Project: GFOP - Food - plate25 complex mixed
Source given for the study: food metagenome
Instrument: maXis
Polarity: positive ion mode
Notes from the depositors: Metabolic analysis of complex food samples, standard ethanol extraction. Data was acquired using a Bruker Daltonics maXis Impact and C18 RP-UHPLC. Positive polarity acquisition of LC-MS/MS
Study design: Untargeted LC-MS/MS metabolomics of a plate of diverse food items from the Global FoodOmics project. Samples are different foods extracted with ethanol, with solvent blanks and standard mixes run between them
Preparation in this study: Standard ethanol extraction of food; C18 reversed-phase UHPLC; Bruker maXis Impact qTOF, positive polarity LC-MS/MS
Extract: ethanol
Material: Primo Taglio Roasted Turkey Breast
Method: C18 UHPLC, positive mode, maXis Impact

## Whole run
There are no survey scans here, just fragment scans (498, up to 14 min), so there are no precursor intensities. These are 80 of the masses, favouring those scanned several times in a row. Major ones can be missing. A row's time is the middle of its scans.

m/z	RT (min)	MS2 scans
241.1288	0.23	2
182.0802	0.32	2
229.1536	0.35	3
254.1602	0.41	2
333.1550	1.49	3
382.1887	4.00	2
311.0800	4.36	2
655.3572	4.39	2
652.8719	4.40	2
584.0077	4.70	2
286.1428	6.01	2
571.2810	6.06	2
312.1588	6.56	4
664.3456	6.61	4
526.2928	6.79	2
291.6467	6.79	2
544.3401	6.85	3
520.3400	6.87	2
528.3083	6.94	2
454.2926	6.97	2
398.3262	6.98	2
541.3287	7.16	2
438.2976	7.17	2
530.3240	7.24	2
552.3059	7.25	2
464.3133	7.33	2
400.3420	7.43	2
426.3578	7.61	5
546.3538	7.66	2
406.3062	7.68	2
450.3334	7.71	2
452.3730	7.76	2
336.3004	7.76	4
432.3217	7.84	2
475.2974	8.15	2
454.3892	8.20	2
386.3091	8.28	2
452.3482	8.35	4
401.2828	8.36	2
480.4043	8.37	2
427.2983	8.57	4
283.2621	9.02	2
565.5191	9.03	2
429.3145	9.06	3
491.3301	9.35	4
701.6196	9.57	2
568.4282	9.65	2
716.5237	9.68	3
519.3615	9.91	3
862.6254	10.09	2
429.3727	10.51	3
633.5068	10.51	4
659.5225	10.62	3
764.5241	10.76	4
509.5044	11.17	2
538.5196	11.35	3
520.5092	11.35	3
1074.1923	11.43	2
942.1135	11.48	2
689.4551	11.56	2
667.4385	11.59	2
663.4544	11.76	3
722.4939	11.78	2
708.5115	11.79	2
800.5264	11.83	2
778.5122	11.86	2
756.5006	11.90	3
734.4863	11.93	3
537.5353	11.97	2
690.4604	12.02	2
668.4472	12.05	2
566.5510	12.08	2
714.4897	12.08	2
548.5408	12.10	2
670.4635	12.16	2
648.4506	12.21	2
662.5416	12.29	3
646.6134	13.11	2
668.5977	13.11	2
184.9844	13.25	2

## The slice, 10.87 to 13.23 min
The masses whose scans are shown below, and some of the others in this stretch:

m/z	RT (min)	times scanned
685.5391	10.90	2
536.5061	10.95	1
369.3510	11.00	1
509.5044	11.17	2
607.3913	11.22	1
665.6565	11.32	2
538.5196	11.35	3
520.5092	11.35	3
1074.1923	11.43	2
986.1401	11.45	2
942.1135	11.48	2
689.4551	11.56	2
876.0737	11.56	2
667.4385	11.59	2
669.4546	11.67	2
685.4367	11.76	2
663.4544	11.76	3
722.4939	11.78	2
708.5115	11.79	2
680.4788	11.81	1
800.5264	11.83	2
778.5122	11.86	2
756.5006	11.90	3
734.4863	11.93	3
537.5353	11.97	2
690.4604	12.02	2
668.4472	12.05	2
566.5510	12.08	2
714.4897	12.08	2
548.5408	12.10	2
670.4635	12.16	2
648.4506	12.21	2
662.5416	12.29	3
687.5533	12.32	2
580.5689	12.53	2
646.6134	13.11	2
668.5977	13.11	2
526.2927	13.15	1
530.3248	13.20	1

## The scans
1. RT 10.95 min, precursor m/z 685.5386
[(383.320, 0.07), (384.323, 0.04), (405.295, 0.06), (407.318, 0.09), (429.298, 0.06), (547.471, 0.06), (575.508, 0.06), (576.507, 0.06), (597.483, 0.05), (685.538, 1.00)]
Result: Ion formula C41H74NaO6+; adduct and structure open.
Fragment ions:
- 405.295: C23H42NaO4+
- 429.298: C25H42NaO4+
- 685.538: precursor

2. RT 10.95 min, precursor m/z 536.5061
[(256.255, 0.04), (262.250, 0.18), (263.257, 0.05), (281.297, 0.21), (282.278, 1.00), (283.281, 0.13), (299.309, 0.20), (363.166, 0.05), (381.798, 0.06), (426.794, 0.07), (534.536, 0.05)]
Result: Candidate ion formulas, none certain: C34H66NO3+, score 0.29. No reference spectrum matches.

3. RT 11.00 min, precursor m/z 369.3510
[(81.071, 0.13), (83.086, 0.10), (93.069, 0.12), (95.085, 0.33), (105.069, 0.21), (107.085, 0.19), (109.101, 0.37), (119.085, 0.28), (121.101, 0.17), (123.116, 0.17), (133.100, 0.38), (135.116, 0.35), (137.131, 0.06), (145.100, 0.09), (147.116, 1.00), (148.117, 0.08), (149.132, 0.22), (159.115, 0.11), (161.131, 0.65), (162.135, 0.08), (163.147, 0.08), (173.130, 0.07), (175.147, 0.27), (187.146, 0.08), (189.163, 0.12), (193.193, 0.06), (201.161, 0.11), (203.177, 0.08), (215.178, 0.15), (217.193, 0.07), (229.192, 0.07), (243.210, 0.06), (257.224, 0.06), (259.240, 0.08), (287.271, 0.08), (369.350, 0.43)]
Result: Ion formula C27H45+; adduct and structure open.
Fragment ions:
- 83.086: C6H11+
- 93.069: C7H9+
- 95.085: C7H11+
- 105.069: C8H9+
- 107.085: C8H11+
- 109.101: C8H13+
- 119.085: C9H11+
- 121.101: C9H13+
- 123.116: C9H15+
- 133.100: C10H13+
- 135.116: C10H15+
- 137.131: C10H17+
- 145.100: C11H13+
- 147.116: C11H15+
- 149.132: C11H17+
- 161.131: C12H17+
- 163.147: C12H19+
- 175.147: C13H19+
- 187.146: C14H19+
- 189.163: C14H21+
- 193.193: C14H25+
- 215.178: C16H23+
- 217.193: C16H25+
- 243.210: C18H27+
- 257.224: C19H29+
- 259.240: C19H31+
- 287.271: C21H35+
- 369.350: precursor

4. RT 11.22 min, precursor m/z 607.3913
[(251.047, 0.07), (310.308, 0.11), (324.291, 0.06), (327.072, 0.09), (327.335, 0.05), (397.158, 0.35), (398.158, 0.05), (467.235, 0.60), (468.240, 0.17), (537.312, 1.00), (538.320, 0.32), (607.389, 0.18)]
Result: C38H56O4P+; most likely C38H55O4P as [M+H]+. No structure assigned.
Ranked candidates for C38H55O4P [M+H]+:
- CCC(C)(C)c1ccc(OP(=O)(Oc2ccccc2)Oc2ccc(C(C)(C)CC)cc2C(C)(C)CC)c(C(C)(C)CC)c1 (in silico): 0.10
- CCC(C)(C)c1ccc(OP(=O)(Oc2ccc(C(C)(C)CC)cc2)Oc2ccc(C(C)(C)CC)cc2C(C)(C)CC)cc1 (in silico): 0.06
- something else: 0.84
Fragment ions:
- 467.235: C28H36O4P+
- 537.312: C33H46O4P+
- 538.320: C33H47O4P+•
- 607.389: precursor

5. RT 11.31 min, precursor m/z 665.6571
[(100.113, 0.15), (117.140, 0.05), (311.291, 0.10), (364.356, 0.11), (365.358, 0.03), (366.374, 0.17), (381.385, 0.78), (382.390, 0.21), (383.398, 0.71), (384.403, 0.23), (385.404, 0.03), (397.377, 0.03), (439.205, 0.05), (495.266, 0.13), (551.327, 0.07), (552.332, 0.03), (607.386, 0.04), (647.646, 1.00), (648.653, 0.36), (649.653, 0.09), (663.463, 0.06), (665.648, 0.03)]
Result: C42H85N2O3+; most likely C42H84N2O3 as [M+H]+. No structure assigned.
Ranked candidates for C42H84N2O3 [M+H]+:
- CCCCCCCCCCCCCCCCCC(=O)NCCCCCCNC(=O)CCCCCCCCCCC(O)CCCCCC (in silico): 0.19
- something else: 0.81
Fragment ions:
- 311.291: C20H39O2+
- 364.356: C24H46NO+
- 381.385: C24H49N2O+
- 383.398: C24H51N2O+
- 647.646: C42H83N2O2+
- 665.648: precursor

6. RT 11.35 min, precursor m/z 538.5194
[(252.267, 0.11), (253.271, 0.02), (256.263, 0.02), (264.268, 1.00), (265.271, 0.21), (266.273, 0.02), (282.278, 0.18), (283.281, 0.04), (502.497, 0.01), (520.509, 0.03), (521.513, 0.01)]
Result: ceramide; Cer 18:1;O2/16:0; C34H67NO3; [M+H]+.
Fragment ions:
- 252.267: C17H34N+
- 264.268: C18H34N+
- 282.278: C18H36NO+

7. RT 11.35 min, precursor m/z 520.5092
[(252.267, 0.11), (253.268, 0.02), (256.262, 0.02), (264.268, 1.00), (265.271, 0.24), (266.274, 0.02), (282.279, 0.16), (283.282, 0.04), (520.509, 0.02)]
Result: Comes out with scan 6, and the two masses fit one molecule, C34H67NO3, as [M+H]+ there and [M+H-H2O]+ here. Fragments are those of a ceramide. Mass fits Cer 18:1;O2/16:0, C34H67NO3, as [M+H-H2O]+.
Fragment ions:
- 252.267: C17H34N+
- 264.268: C18H34N+
- 282.279: C18H36NO+
- 520.509: precursor

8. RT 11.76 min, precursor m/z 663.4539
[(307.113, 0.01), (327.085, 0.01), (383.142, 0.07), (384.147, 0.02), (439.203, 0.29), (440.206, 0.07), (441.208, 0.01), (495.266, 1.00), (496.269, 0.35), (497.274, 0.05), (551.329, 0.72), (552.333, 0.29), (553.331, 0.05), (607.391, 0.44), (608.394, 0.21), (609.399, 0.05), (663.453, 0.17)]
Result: [M+H]+ of Tris(2,4-di-tert-butylphenyl)phosphate (C42H63O4P); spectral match. CC(C)(C)c1ccc(OP(=O)(Oc2ccc(C(C)(C)C)cc2C(C)(C)C)Oc2ccc(C(C)(C)C)cc2C(C)(C)C)c(C(C)(C)C)c1.
Fragment ions:
- 439.203: C26H32O4P+
- 495.266: C30H40O4P+
- 551.329: C34H48O4P+
- 607.391: C38H56O4P+
- 663.453: precursor

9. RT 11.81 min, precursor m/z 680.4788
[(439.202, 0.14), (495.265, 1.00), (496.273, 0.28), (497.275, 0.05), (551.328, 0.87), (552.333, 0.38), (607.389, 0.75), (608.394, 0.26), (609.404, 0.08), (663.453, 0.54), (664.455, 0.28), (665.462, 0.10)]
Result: Comes out with scan 8, and together they fit one molecule, C42H63O4P, as [M+H]+ there and [M+NH4]+ here. Likely Tris(2,4-di-tert-butylphenyl)phosphate, CC(C)(C)c1ccc(OP(=O)(Oc2ccc(C(C)(C)C)cc2C(C)(C)C)Oc2ccc(C(C)(C)C)cc2C(C)(C)C)c(C(C)(C)C)c1 (C42H63O4P, [M+NH4]+). Likely class: Organic phosphoric acids and derivatives.
Ranked candidates for C42H63O4P [M+NH4]+:
- Tris(2,4-di-tert-butylphenyl)phosphate, CC(C)(C)c1ccc(OP(=O)(Oc2ccc(C(C)(C)C)cc2C(C)(C)C)Oc2ccc(C(C)(C)C)cc2C(C)(C)C)c(C(C)(C)C)c1: 0.80
- something else: 0.20
Fragment ions:
- 439.202: C26H32O4P+
- 495.265: C30H40O4P+
- 496.273: C30H41O4P+•
- 551.328: C34H48O4P+
- 607.389: C38H56O4P+
- 609.404: C38H58O4P+
- 663.453: C42H64O4P+
- 664.455: C42H65O4P+•

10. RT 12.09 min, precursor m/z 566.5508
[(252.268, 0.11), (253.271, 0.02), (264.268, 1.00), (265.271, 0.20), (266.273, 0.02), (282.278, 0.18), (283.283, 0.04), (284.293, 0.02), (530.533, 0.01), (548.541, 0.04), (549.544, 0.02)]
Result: Lipid: Cer 18:1;O2/18:0 (C36H71NO3, [M+H]+). Double-bond positions are not determined.
Fragment ions:
- 252.268: C17H34N+
- 264.268: C18H34N+
- 282.278: C18H36NO+

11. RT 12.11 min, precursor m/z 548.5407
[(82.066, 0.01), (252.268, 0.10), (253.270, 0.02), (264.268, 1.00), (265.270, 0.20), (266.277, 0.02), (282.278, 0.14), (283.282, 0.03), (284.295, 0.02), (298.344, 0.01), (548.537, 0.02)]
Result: Appears at about the same time as scan 10, and together they fit one molecule, C36H71NO3, as [M+H]+ there and [M+H-H2O]+ here. [M+H-H2O]+ of Cer 18:1;O2/18:0, C36H71NO3 (rule-based lipid annotation). Double-bond positions are not determined.
Fragment ions:
- 252.268: C17H34N+
- 264.268: C18H34N+
- 282.278: C18H36NO+
- 548.537: precursor

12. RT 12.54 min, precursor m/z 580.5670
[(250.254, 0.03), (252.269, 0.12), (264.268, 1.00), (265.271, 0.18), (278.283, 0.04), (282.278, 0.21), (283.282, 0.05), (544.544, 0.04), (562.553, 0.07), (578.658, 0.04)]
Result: [M+H]+ of Cer 18:1;O2/19:0, C37H73NO3 (rule-based lipid annotation). Double-bond positions are not determined.
Fragment ions:
- 264.268: C18H34N+
- 282.278: C18H36NO+
- 562.553: C37H72NO2+

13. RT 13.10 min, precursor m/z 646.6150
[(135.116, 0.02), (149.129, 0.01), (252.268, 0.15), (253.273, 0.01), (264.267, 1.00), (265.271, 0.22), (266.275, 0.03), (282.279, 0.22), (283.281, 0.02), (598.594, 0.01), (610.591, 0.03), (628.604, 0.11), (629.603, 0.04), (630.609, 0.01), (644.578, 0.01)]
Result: Level 3: Cer 18:1;O2/24:2 | C42H79NO3 | [M+H]+.
Fragment ions:
- 252.268: C17H34N+
- 264.267: C18H34N+
- 282.279: C18H36NO+
- 628.604: C42H78NO2+

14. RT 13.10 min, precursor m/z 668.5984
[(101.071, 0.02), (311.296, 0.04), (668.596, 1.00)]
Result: Elutes with scan 13, and together they fit one molecule, C42H79NO3, as [M+H]+ there and [M+Na]+ here. So this ion is probably C42H79NNaO3+.

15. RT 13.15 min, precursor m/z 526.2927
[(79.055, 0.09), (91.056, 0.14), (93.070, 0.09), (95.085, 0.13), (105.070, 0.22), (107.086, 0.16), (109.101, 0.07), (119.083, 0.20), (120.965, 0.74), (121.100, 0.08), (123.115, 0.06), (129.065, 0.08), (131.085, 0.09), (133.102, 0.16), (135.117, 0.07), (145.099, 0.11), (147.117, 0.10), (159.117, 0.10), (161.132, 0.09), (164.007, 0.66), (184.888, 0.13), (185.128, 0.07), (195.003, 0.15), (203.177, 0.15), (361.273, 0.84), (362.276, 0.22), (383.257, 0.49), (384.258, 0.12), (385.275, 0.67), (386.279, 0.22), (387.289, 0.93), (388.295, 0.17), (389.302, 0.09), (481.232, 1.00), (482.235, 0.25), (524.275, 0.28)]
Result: Fragments are those of a lysophosphatidylethanolamine. Mass fits LPE 22:6, C27H44NO7P, as [M+H]+.
Fragment ions:
- 93.070: C7H9+
- 95.085: C7H11+
- 105.070: C8H9+
- 107.086: C8H11+
- 109.101: C8H13+
- 121.100: C9H13+
- 131.085: C10H11+
- 135.117: C10H15+
- 161.132: C12H17+
- 361.273: C23H37O3+
- 383.257: C25H35O3+
- 387.289: C25H39O3+
- 389.302: C25H41O3+
- 481.232: C25H38O7P+

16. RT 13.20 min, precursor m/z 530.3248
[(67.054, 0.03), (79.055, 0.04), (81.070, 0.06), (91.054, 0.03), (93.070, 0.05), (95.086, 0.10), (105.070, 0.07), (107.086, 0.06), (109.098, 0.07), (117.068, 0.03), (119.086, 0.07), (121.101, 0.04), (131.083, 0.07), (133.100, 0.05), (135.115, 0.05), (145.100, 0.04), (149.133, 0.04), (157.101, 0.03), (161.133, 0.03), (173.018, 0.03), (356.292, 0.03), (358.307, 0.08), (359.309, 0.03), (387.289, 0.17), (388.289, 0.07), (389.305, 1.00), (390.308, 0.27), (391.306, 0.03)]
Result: Fragments are those of a lysophosphatidylethanolamine. Mass fits LPE 22:4, C27H48NO7P, as [M+H]+. The chain is known only by its carbons and double bonds.
Fragment ions:
- 81.070: C6H9+
- 93.070: C7H9+
- 105.070: C8H9+
- 119.086: C9H11+
- 121.101: C9H13+
- 133.100: C10H13+
- 135.115: C10H15+
- 358.307: C24H40NO+
- 387.289: C25H39O3+
- 389.305: C25H41O3+

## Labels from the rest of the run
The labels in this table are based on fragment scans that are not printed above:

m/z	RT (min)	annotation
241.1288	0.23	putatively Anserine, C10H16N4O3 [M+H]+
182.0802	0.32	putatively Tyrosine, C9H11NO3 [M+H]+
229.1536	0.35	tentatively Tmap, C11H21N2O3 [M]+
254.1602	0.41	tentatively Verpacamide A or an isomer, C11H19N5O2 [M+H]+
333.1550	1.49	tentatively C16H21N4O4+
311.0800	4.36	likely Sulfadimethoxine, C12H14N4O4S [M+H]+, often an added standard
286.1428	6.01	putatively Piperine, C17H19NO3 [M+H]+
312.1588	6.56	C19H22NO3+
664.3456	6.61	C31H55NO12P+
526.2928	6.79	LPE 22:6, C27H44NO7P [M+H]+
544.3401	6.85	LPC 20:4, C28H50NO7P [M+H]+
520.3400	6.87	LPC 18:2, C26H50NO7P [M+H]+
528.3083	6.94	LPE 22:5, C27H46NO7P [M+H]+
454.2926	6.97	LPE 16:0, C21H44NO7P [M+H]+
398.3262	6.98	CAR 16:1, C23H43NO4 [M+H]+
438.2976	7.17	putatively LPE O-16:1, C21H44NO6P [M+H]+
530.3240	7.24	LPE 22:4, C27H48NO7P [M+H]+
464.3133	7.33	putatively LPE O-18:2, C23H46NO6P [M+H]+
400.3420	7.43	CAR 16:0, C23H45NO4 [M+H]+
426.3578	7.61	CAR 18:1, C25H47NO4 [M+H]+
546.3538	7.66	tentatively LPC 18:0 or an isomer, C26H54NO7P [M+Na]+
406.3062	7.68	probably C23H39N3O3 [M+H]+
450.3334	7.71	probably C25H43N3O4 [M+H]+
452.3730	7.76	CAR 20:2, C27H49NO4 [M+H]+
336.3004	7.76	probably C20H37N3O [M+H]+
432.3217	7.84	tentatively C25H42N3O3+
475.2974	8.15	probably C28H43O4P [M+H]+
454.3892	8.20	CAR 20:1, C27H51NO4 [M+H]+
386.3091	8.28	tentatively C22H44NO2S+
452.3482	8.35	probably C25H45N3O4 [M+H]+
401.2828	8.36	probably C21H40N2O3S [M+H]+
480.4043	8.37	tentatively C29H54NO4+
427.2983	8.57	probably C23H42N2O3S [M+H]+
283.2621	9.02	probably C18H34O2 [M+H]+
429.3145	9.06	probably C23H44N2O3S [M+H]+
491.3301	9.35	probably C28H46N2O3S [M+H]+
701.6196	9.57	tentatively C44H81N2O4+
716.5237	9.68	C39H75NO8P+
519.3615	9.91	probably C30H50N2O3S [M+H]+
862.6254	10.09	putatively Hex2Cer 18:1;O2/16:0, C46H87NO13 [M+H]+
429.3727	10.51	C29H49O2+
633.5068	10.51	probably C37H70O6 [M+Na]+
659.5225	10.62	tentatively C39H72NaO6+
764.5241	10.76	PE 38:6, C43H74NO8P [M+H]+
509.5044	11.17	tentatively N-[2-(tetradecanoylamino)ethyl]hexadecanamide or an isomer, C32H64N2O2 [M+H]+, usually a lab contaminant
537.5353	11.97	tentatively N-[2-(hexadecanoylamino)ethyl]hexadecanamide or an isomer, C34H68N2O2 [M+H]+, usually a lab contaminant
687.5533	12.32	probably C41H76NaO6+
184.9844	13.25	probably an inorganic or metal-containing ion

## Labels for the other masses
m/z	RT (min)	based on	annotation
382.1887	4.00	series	likely a PEG-type polymer or detergent, one of a series with steps of C2H4O
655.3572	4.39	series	likely a PEG-type polymer or detergent, one of a series with steps of C2H4O
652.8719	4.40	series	likely a PEG-type polymer or detergent, one of a series with steps of C2H4O
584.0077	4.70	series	likely a PEG-type polymer or detergent, one of a series with steps of C2H4O
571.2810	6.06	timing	probably [2M+H]+ of the molecule that gives 286.1428 (putatively Piperine)
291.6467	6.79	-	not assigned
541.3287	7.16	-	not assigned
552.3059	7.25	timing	probably [M+Na]+ of the molecule that gives 530.3240 (LPE 22:4)
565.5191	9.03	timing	probably [2M+H]+ of the molecule that gives 283.2621 (C18H34O2)
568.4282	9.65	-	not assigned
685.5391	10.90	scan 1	C41H74NaO6+
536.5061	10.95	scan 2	not assigned
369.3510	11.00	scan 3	C27H45+
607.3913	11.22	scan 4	probably C38H55O4P [M+H]+
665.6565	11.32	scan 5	probably C42H84N2O3 [M+H]+
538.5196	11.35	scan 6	Cer 18:1;O2/16:0, C34H67NO3 [M+H]+
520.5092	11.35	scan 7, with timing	probably [M+H-H2O]+ of the molecule that gives 538.5196 (Cer 18:1;O2/16:0)
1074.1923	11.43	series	likely a PEG-type polymer or detergent, one of a series with steps of C2H4O
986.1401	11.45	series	likely a PEG-type polymer or detergent, one of a series with steps of C2H4O
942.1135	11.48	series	likely a PEG-type polymer or detergent, one of a series with steps of C2H4O
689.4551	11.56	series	likely a PEG-type polymer or detergent, one of a series with steps of C2H4O
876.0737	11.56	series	likely a PEG-type polymer or detergent, one of a series with steps of C2H4O
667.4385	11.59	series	likely a PEG-type polymer or detergent, one of a series with steps of C2H4O
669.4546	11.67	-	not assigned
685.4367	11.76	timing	probably [M+Na]+ of the molecule that gives 663.4544 (putatively Tris(2,4-di-tert-butylphenyl)phosphate), usually a lab contaminant
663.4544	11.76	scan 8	putatively Tris(2,4-di-tert-butylphenyl)phosphate, C42H63O4P [M+H]+, usually a lab contaminant
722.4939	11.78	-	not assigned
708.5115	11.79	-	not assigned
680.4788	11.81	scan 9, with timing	probably [M+NH4]+ of the molecule that gives 663.4544 (putatively Tris(2,4-di-tert-butylphenyl)phosphate), usually a lab contaminant
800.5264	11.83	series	likely a PEG-type polymer or detergent, one of a series with steps of C2H4O
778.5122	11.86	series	likely a PEG-type polymer or detergent, one of a series with steps of C2H4O
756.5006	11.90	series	likely a PEG-type polymer or detergent, one of a series with steps of C2H4O
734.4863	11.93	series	likely a PEG-type polymer or detergent, one of a series with steps of C2H4O
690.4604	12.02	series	likely a PEG-type polymer or detergent, one of a series with steps of C2H4O
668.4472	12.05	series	likely a PEG-type polymer or detergent, one of a series with steps of C2H4O
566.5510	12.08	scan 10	Cer 18:1;O2/18:0, C36H71NO3 [M+H]+
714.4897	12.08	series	likely a PEG-type polymer or detergent, one of a series with steps of C2H4O
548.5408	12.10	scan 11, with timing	probably [M+H-H2O]+ of the molecule that gives 566.5510 (Cer 18:1;O2/18:0)
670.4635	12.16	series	likely a PEG-type polymer or detergent, one of a series with steps of C2H4O
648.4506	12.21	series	likely a PEG-type polymer or detergent, one of a series with steps of C2H4O
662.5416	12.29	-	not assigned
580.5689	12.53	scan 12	Cer 18:1;O2/19:0, C37H73NO3 [M+H]+
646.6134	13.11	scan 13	Cer 18:1;O2/24:2, C42H79NO3 [M+H]+
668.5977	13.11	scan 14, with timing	probably [M+Na]+ of the molecule that gives 646.6134 (Cer 18:1;O2/24:2)
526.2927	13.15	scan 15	LPE 22:6, C27H44NO7P [M+H]+
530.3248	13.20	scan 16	LPE 22:4, C27H48NO7P [M+H]+

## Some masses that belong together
- At 6.01 min, 2 masses probably come from one molecule, putatively Piperine (C17H19NO3): 286.1428 [M+H]+ and 571.2810 [2M+H]+.
- At 7.24 min, 2 masses probably come from one molecule, LPE 22:4 (C27H48NO7P): 530.3240 [M+H]+ and 552.3059 [M+Na]+.
- At 9.02 min, 2 masses probably come from one molecule, C18H34O2: 283.2621 [M+H]+ and 565.5191 [2M+H]+.
- At 11.35 min, 2 masses probably come from one molecule, Cer 18:1;O2/16:0 (C34H67NO3): 538.5196 [M+H]+ and 520.5092 [M+H-H2O]+.
- At 11.76 min, 3 masses probably come from one molecule, putatively Tris(2,4-di-tert-butylphenyl)phosphate (C42H63O4P), usually a lab contaminant: 663.4544 [M+H]+, 685.4367 [M+Na]+ and 680.4788 [M+NH4]+.
- At 12.08 min, 2 masses probably come from one molecule, Cer 18:1;O2/18:0 (C36H71NO3): 566.5510 [M+H]+ and 548.5408 [M+H-H2O]+.
- At 13.11 min, 2 masses probably come from one molecule, Cer 18:1;O2/24:2 (C42H79NO3): 646.6134 [M+H]+ and 668.5977 [M+Na]+.